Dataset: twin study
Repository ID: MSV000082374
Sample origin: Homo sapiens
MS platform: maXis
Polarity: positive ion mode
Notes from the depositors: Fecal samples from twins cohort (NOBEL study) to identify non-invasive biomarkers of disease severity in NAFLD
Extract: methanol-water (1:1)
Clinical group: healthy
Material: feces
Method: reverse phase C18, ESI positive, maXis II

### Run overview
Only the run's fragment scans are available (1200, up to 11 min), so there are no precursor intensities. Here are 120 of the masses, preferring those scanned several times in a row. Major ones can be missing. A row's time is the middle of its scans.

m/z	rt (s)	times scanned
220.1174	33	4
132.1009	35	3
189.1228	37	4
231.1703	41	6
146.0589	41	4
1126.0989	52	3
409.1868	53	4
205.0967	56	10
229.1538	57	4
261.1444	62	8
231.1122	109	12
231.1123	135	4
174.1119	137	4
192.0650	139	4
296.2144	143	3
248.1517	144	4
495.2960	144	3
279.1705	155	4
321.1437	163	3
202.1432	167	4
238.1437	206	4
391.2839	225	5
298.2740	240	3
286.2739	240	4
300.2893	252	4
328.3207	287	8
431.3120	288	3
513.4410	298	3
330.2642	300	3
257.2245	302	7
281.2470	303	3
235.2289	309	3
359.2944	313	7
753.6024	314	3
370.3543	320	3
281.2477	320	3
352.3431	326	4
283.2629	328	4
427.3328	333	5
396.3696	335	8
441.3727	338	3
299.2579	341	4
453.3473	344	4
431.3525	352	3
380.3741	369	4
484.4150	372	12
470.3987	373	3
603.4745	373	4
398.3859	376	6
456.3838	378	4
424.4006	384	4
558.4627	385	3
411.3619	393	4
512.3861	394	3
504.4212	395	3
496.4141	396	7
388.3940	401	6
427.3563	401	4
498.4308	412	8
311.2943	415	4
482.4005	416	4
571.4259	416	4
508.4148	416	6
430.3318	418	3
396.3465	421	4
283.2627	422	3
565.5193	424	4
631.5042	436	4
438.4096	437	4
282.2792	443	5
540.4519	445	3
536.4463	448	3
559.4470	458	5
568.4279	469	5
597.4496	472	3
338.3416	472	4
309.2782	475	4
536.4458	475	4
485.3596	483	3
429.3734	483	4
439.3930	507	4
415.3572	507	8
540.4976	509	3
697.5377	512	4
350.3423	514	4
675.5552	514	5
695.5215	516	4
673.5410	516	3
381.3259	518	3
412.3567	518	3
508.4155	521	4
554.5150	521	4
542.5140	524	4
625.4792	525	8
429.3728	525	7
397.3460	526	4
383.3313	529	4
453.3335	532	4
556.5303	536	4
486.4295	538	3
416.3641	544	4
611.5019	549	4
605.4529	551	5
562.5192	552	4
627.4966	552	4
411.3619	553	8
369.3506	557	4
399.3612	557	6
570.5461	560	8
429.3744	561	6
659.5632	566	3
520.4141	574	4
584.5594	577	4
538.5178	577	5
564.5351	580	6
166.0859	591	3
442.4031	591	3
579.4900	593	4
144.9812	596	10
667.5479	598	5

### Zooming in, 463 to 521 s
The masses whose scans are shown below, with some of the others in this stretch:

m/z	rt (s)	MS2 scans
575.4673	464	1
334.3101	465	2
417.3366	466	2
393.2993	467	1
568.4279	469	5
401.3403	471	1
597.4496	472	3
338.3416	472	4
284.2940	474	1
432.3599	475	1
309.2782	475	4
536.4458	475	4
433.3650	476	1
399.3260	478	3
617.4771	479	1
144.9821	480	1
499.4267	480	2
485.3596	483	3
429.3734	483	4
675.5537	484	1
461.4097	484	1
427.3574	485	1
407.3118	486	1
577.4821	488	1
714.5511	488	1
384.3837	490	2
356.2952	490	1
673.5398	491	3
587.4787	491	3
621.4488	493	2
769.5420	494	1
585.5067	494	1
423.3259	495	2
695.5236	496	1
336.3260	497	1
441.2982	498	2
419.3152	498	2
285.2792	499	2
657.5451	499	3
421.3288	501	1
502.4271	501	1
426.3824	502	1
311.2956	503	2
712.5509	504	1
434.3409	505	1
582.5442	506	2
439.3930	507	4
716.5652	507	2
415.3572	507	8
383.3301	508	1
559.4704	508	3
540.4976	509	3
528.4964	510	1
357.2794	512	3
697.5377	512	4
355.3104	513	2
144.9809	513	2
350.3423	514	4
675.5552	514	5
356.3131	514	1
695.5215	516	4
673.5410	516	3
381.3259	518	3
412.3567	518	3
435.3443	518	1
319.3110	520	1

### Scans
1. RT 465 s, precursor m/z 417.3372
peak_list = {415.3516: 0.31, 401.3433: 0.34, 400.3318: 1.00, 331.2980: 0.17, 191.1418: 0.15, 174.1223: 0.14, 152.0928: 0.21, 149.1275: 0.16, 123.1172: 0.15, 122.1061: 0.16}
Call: Ion formula probably C27H45O3+. This scan alone may not settle the call.

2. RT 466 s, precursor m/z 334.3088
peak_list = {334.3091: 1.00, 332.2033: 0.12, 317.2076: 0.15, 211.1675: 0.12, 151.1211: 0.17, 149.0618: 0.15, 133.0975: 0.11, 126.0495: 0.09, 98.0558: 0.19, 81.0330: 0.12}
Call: Ion formula probably C22H40NO+. This scan alone may not settle the call.

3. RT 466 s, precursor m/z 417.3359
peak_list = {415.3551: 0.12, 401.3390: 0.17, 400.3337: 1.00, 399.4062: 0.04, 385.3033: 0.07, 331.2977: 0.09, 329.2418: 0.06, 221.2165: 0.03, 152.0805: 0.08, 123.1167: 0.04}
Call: Ion formula probably C27H45O3+.

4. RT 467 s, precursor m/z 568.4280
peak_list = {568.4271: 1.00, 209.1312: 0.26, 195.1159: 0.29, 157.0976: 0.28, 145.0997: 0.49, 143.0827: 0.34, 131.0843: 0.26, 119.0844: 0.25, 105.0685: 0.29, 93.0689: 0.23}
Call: Small ions: 145.0997 C11H13+, 131.0843 C10H11+, 119.0844 C9H11+, 105.0685 C8H9+, 93.0689 C7H9+. Formula: undetermined. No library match.

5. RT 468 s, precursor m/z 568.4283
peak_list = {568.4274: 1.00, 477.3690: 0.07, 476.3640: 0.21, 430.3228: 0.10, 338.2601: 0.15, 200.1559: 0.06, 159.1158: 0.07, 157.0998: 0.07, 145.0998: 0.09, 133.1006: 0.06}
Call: Small ions: 159.1158 C12H15+, 157.0998 C12H13+, 145.0998 C11H13+, 133.1006 C10H13+. Formula: undetermined. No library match.

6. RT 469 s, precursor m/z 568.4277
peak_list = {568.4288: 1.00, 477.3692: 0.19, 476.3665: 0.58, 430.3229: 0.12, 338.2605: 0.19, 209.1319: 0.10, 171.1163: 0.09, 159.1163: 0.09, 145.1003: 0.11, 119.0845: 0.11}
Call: Small ions: 171.1163 C13H15+, 159.1163 C12H15+, 145.1003 C11H13+, 119.0845 C9H11+. Formula: undetermined. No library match.

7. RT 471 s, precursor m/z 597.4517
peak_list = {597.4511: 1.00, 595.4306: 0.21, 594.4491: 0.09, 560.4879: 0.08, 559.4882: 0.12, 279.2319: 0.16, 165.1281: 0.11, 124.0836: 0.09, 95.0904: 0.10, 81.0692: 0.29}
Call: Ion formula probably C38H61O5+. This scan alone may not settle the call.

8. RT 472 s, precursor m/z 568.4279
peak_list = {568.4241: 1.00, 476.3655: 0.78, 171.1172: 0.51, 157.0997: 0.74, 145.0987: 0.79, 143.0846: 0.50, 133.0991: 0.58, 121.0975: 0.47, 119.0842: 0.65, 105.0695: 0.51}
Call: Small ions: 157.0997 C12H13+, 143.0846 C11H11+, 119.0842 C9H11+, 105.0695 C8H9+. Formula: undetermined. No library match.

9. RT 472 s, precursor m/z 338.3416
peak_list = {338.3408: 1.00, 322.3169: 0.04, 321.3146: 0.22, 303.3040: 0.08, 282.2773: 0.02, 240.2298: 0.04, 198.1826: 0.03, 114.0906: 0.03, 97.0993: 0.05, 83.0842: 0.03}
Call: Likely formula C22H43NO ([M+H]+, ion C22H44NO+). Confidence 0.97. Likely class: Fatty Acyls.
Assigned peaks: 338.3408 C22H44NO+ precursor; 321.3146 C22H41O+; 303.3040 C22H39+; 282.2773 C18H36NO+; 240.2298 C15H30NO+; 114.0906 C6H12NO+; 83.0842 C6H11+

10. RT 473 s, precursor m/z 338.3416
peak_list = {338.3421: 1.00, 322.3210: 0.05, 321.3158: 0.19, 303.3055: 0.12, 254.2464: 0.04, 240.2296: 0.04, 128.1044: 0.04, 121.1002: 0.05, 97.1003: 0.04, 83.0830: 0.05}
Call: Small ions: 121.1002 C9H13+, 97.1003 C7H13+. Formula: undetermined. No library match.

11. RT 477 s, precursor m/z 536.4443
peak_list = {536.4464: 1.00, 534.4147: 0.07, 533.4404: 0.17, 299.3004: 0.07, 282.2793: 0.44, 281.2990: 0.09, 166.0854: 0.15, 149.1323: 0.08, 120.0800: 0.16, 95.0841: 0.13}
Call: The ion is C36H58NO2+. This scan alone may not settle the call.

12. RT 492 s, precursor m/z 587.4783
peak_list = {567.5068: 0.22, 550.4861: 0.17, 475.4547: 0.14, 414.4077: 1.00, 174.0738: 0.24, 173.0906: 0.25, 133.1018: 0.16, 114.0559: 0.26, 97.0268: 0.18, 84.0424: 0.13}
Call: Ion formula probably C36H63N2O4+.

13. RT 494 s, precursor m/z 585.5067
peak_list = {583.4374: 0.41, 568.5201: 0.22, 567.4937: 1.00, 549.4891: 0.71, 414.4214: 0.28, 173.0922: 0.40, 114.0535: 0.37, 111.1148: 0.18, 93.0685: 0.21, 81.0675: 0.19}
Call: Precursor loses H2O to 567.4937. Small ions: 114.0535 C5H8NO2+, 93.0685 C7H9+. Formula: undetermined. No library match.

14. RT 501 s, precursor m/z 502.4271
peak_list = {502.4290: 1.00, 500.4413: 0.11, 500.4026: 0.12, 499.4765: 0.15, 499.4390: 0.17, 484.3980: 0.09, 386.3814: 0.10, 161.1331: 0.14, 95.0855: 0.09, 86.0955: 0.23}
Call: Small ions: 95.0855 C7H11+, 86.0955 C5H12N+. Formula: undetermined. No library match.

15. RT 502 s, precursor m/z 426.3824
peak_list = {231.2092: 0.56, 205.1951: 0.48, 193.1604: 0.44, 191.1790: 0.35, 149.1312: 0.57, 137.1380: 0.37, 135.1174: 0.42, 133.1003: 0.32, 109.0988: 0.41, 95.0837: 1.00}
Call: Ion formula probably C30H49O+. The selected precursor is its M+1 isotope peak.

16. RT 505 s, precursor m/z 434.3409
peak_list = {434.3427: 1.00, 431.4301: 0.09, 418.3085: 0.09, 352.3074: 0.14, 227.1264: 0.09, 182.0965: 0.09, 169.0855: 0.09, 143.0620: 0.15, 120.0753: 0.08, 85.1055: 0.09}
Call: Small ions: 169.0855 C9H13O3+. Formula: undetermined. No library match.

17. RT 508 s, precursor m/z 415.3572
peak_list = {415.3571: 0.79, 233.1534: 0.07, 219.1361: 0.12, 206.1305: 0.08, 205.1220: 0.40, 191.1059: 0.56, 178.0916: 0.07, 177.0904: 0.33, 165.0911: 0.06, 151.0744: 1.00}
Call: The ion is C28H47O2+. Confidence 0.99.
Assigned peaks: 415.3571 C28H47O2+ precursor; 233.1534 C15H21O2+; 219.1361 C14H19O2+; 205.1220 C13H17O2+; 191.1059 C12H15O2+; 177.0904 C11H13O2+; 151.0744 C9H11O2+

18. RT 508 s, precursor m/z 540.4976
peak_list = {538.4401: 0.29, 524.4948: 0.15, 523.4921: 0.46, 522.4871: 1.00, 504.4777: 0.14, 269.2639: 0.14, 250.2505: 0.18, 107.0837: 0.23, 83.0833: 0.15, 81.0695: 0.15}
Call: The ion is C33H66NO4+. Confidence 0.99.
Assigned peaks: 522.4871 C33H64NO3+; 250.2505 C17H32N+; 81.0695 C6H9+

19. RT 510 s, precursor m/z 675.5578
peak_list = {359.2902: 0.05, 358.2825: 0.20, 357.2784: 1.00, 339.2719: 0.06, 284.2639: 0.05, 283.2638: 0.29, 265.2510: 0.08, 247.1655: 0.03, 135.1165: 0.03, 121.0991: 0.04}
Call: The ion is C42H75O6+. Confidence 0.90. Likely class: Steroids and steroid derivatives.
Assigned peaks: 359.2902 C24H39O2+; 357.2784 C24H37O2+; 265.2510 C18H33O+

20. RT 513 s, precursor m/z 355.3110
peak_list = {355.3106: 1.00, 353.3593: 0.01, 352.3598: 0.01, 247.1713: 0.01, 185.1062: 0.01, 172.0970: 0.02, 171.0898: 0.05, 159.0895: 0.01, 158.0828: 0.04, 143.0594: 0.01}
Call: The ion is C24H39N2+. Confidence 0.95.
Assigned peaks: 355.3106 C24H39N2+ precursor; 185.1062 C12H13N2+; 171.0898 C11H11N2+; 158.0828 C10H10N2+•; 143.0594 C9H7N2+

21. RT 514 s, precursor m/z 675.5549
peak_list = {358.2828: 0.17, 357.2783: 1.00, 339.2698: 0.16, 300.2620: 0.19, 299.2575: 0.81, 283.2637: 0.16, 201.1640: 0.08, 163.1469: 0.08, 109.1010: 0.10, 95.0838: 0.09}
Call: Ion formula probably C42H75O6+. This scan alone may not settle the call. Confidence 0.83.
Assigned peaks: 357.2783 C24H37O2+; 299.2575 C18H35O3+; 163.1469 C12H19+; 109.1010 C8H13+

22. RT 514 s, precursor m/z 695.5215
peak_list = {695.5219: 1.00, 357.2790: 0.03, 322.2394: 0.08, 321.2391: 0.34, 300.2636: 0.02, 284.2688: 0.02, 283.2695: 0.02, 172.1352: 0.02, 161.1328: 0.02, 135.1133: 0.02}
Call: Ion formula probably C42H72NaO6+. Another ion of the same compound would help confirm this. Confidence 0.77.

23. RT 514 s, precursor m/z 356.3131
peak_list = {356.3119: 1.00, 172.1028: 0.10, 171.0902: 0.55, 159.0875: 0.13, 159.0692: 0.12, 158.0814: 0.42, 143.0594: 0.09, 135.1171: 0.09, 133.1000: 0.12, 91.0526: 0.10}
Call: Ion formula probably C24H39N2+. The selected precursor is its M+1 isotope peak.

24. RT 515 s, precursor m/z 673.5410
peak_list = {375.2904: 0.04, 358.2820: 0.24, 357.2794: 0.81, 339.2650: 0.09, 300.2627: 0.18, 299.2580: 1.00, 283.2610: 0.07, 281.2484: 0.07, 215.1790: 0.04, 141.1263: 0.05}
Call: Ion formula probably C42H73O6+. This scan alone may not settle the call.

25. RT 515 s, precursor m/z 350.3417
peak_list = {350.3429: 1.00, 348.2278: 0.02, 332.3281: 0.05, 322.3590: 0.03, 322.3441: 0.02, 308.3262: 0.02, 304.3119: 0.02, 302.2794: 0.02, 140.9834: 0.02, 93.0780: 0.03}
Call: Precursor loses CO to 322.3441. Formula: undetermined. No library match.

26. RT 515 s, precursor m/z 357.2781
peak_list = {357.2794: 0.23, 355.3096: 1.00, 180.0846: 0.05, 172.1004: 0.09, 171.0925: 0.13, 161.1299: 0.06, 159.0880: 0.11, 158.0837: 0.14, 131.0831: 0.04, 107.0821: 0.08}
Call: Ion formula probably C24H37O2+. This scan alone may not settle the call. Much of the strong signal is not assigned to this ion.

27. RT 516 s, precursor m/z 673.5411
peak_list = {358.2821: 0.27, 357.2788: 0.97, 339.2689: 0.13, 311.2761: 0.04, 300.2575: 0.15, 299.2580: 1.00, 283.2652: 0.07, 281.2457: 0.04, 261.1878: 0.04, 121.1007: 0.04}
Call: Ion formula probably C42H73O6+. This scan alone may not settle the call.

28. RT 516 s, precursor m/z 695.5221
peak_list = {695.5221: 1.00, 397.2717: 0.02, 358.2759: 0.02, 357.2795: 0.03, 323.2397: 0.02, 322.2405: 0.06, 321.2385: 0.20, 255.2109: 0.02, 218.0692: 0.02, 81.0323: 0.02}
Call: Ion formula probably C42H72NaO6+. Another ion of the same compound would help confirm this. Confidence 0.78.
Assigned peaks: 695.5221 C42H72NaO6+ precursor; 397.2717 C26H37O3+; 323.2397 C16H35O6+; 321.2385 C18H34NaO3+; 81.0323 C5H5O+

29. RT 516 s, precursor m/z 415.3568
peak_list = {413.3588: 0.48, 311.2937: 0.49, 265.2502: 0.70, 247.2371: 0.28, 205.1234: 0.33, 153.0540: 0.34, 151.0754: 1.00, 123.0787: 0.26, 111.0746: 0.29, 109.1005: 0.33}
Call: Ion formula probably C28H47O2+.

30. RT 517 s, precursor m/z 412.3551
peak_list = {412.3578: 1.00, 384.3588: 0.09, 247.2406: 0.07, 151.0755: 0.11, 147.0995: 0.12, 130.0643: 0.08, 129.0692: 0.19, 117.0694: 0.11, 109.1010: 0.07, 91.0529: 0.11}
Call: Precursor loses CO to 384.3588. Small ions: 130.0643 C9H8N+, 129.0692 C10H9+, 117.0694 C9H9+, 109.1010 C8H13+, 91.0529 C7H7+. Formula: undetermined. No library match.

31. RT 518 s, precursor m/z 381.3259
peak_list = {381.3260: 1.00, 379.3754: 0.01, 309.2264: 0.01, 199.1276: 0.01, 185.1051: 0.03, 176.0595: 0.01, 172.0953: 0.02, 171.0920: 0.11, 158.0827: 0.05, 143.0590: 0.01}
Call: Ion formula probably C26H41N2+. This scan alone may not settle the call.

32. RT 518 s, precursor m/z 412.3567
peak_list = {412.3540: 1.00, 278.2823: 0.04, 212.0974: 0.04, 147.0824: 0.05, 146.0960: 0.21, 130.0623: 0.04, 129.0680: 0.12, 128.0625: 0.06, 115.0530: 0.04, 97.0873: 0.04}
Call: Ion formula probably C28H46NO+.

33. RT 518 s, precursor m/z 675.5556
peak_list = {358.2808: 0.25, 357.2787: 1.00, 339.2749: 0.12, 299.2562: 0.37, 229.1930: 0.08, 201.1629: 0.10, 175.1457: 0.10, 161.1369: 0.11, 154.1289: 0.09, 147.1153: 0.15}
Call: Ion formula probably C42H75O6+. This scan alone may not settle the call. Confidence 0.82.
Assigned peaks: 357.2787 C24H37O2+; 299.2562 C18H35O3+; 229.1930 C17H25+; 201.1629 C15H21+; 147.1153 C11H15+

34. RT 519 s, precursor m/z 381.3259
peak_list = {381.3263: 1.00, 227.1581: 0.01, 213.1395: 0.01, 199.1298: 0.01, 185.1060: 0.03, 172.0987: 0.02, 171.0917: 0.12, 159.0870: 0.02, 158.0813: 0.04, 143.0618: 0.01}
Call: Ion formula probably C26H41N2+. This scan alone may not settle the call.

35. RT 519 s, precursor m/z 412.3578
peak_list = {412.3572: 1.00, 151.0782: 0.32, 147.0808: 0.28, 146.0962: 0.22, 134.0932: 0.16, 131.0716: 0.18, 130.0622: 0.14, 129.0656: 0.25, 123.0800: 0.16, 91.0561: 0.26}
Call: Ion formula probably C28H46NO+. This scan alone may not settle the call.

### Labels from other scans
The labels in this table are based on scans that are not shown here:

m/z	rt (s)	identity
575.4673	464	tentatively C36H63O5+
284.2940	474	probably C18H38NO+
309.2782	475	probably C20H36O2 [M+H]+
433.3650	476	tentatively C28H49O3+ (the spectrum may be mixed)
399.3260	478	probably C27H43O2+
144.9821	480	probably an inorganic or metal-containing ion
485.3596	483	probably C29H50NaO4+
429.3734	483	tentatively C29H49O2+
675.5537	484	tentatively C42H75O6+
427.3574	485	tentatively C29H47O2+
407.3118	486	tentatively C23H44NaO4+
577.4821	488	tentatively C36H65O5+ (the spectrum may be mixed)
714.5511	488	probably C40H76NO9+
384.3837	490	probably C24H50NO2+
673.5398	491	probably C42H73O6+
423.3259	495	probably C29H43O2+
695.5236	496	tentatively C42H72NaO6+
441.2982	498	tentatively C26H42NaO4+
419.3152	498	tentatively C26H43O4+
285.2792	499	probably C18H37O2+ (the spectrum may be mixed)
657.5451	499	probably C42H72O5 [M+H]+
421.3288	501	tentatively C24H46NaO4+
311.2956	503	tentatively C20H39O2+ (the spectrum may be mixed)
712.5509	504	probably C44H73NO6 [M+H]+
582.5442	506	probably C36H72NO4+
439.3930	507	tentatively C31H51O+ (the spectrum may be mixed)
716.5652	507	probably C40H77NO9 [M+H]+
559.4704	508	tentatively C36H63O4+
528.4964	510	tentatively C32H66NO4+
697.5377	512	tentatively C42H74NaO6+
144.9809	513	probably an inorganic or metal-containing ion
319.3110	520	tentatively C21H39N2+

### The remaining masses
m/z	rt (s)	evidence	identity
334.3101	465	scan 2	tentatively C22H40NO+
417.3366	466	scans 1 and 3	tentatively C27H45O3+
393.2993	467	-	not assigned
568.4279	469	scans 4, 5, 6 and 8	not assigned
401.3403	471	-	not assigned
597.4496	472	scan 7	tentatively C38H61O5+
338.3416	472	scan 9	probably C22H43NO [M+H]+
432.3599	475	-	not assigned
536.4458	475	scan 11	probably C36H58NO2+
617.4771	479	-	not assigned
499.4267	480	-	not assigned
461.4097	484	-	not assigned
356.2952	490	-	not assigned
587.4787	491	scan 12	tentatively C36H63N2O4+
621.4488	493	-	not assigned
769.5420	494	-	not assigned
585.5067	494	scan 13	not assigned
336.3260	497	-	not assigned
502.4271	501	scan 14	not assigned
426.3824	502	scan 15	perhaps an isotope peak of C30H49O+
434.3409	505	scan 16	not assigned
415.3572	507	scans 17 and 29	C28H47O2+
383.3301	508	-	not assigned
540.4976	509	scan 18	C33H66NO4+
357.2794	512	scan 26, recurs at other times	tentatively C24H37O2+ (the spectrum may be mixed) (perhaps background, or a peak's tail)
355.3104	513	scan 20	C24H39N2+
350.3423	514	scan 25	not assigned
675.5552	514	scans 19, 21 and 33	C42H75O6+
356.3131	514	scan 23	perhaps an isotope peak of C24H39N2+
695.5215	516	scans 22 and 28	tentatively C42H72NaO6+
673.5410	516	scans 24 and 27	tentatively C42H73O6+
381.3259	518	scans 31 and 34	tentatively C26H41N2+
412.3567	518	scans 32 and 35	tentatively C28H46NO+
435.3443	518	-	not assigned